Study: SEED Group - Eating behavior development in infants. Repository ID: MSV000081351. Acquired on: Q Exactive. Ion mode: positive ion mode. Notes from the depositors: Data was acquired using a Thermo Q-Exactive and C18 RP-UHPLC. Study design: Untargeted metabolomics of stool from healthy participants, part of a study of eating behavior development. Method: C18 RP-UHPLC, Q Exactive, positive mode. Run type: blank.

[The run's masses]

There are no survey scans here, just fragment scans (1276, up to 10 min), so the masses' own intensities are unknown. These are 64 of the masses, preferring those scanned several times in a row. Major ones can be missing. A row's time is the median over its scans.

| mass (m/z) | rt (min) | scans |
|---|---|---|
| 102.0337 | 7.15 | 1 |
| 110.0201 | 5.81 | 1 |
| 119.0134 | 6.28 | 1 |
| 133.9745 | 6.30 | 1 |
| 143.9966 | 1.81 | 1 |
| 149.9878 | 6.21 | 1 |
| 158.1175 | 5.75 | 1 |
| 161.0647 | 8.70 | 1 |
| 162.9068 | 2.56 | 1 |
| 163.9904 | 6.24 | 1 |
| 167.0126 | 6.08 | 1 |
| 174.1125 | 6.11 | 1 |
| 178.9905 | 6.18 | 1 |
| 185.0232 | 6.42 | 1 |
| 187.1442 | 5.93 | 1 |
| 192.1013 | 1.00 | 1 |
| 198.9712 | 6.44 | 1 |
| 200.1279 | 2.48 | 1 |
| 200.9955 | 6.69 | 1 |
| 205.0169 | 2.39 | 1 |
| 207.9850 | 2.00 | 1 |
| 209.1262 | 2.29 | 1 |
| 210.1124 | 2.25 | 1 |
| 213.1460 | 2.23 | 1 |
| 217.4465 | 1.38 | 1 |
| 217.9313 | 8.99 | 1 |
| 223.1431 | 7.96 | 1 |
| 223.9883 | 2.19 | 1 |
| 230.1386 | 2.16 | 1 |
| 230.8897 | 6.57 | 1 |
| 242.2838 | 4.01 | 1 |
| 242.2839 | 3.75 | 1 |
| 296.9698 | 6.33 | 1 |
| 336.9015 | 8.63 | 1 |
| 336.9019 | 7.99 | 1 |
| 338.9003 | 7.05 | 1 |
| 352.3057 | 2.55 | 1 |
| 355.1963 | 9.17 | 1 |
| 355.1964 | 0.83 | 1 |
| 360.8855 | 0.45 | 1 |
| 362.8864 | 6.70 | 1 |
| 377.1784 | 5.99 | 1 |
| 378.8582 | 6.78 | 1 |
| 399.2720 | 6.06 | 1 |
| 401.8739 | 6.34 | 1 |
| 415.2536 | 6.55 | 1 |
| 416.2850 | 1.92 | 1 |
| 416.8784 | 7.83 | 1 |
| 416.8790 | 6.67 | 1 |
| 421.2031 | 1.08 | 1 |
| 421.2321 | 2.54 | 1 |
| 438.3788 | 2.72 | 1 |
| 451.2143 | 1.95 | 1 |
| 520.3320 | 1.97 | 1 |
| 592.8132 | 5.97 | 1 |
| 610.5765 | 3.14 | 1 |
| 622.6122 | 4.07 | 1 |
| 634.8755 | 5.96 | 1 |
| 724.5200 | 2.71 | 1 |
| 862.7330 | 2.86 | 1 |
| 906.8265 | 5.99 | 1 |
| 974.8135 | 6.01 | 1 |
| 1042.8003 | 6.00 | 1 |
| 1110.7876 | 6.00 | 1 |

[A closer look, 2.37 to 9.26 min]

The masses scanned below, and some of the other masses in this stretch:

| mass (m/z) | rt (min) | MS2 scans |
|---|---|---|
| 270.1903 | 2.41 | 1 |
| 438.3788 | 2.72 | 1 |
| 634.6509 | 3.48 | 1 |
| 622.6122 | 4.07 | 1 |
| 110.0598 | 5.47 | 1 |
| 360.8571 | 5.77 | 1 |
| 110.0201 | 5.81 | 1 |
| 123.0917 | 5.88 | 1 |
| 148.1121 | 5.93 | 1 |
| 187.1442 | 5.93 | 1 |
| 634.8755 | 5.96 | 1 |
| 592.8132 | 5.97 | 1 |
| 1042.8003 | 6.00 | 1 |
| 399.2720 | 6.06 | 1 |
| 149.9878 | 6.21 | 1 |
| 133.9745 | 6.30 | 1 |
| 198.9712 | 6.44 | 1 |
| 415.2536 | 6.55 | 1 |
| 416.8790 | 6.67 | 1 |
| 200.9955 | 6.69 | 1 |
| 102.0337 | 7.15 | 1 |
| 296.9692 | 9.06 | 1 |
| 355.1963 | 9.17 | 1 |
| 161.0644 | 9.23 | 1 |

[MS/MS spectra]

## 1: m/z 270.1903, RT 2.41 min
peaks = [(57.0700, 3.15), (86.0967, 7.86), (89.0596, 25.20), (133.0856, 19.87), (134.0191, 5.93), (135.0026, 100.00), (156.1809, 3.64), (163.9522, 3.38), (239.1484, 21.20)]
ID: Precursor loses CH5N to 239.1484. Small ions: 86.0967 C5H12N+. Formula: undetermined. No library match.

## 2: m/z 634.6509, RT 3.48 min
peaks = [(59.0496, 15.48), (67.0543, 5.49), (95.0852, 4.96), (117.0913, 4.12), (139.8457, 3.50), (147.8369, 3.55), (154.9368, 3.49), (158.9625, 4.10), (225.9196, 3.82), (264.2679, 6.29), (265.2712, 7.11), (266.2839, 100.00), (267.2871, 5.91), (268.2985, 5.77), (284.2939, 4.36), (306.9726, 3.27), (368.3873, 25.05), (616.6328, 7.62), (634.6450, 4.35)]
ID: C42H84NO2+; most likely C42H83NO2 as [M+H]+. No structure assigned. Confidence 0.71.
Peak formulas, by exact mass: 59.0496 C3H7O+; 67.0543 C5H7+; 95.0852 C7H11+; 117.0913 C6H13O2+; 264.2679 C18H34N+; 266.2839 C18H36N+; 268.2985 C18H38N+; 284.2939 C18H38NO+; 368.3873 C24H50NO+; 634.6450 C42H84NO2+ precursor

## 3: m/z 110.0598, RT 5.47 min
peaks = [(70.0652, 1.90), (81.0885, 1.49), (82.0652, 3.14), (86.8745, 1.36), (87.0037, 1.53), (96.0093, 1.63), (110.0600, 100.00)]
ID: [M+H]+ of C6H7NO; best candidate, uncertain: Cn1cccc1C=O.

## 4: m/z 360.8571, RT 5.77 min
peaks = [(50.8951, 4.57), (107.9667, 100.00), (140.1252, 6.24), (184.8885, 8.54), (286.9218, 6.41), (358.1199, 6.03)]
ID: Likely inorganic or metal-containing ion. Confidence 0.65.

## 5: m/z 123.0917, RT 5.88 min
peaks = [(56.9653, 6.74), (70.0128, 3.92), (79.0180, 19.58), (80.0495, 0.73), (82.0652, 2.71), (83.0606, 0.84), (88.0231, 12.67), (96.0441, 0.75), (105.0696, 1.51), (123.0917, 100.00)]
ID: Ion formula probably C7H11N2+. Possibly formed in the source.

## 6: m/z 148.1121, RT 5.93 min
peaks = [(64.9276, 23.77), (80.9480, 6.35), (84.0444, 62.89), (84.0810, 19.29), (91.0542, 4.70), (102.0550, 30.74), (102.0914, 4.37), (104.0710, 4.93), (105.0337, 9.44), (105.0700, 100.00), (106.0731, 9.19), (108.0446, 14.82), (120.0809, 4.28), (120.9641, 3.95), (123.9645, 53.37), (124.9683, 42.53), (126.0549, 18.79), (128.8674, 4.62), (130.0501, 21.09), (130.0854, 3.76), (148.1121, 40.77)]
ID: Ion formula probably C10H14N+. Much of the strong signal is not assigned to this ion.

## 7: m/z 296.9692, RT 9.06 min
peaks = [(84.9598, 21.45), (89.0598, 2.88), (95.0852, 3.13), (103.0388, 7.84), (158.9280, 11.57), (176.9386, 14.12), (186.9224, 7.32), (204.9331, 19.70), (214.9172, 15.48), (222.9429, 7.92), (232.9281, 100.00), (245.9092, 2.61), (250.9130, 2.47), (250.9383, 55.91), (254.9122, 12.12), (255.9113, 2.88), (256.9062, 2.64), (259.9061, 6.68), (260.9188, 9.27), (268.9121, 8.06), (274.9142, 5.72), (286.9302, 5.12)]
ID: Likely inorganic or metal-containing ion. Confidence 0.80.

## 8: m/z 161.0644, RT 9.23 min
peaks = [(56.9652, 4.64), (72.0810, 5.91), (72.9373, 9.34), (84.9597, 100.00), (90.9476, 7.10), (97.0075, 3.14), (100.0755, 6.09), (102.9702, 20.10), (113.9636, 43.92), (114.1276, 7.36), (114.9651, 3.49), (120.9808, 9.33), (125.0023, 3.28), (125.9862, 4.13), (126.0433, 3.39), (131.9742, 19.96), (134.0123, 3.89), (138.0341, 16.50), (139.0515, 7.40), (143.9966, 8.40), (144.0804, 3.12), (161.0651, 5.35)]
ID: Formula: undetermined. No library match.

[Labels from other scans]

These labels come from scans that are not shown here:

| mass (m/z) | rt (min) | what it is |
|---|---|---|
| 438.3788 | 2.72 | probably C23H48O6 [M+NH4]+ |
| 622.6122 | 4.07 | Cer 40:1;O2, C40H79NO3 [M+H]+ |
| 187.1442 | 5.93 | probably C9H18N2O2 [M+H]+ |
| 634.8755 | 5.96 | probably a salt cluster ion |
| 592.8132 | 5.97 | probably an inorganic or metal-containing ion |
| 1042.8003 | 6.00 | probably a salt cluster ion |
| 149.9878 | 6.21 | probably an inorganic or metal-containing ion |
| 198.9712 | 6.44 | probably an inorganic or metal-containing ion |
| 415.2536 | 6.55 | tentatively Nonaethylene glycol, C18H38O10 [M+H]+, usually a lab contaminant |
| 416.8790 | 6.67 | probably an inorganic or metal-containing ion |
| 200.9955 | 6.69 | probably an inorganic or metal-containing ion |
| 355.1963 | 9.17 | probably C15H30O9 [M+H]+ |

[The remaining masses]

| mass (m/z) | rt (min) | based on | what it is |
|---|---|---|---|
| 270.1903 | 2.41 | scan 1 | not assigned |
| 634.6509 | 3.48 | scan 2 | probably C42H83NO2 [M+H]+ |
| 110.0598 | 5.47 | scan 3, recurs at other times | tentatively Cn1cccc1C=O, C6H7NO [M+H]+ (perhaps background, or a peak's tail) |
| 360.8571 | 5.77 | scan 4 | probably an inorganic or metal-containing ion |
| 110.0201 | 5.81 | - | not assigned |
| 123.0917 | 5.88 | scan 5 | tentatively C7H11N2+ |
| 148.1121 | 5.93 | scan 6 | tentatively C10H14N+ (the spectrum may be mixed) |
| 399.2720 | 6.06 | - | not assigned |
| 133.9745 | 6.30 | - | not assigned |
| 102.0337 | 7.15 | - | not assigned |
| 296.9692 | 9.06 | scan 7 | probably an inorganic or metal-containing ion |
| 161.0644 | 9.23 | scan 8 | not assigned |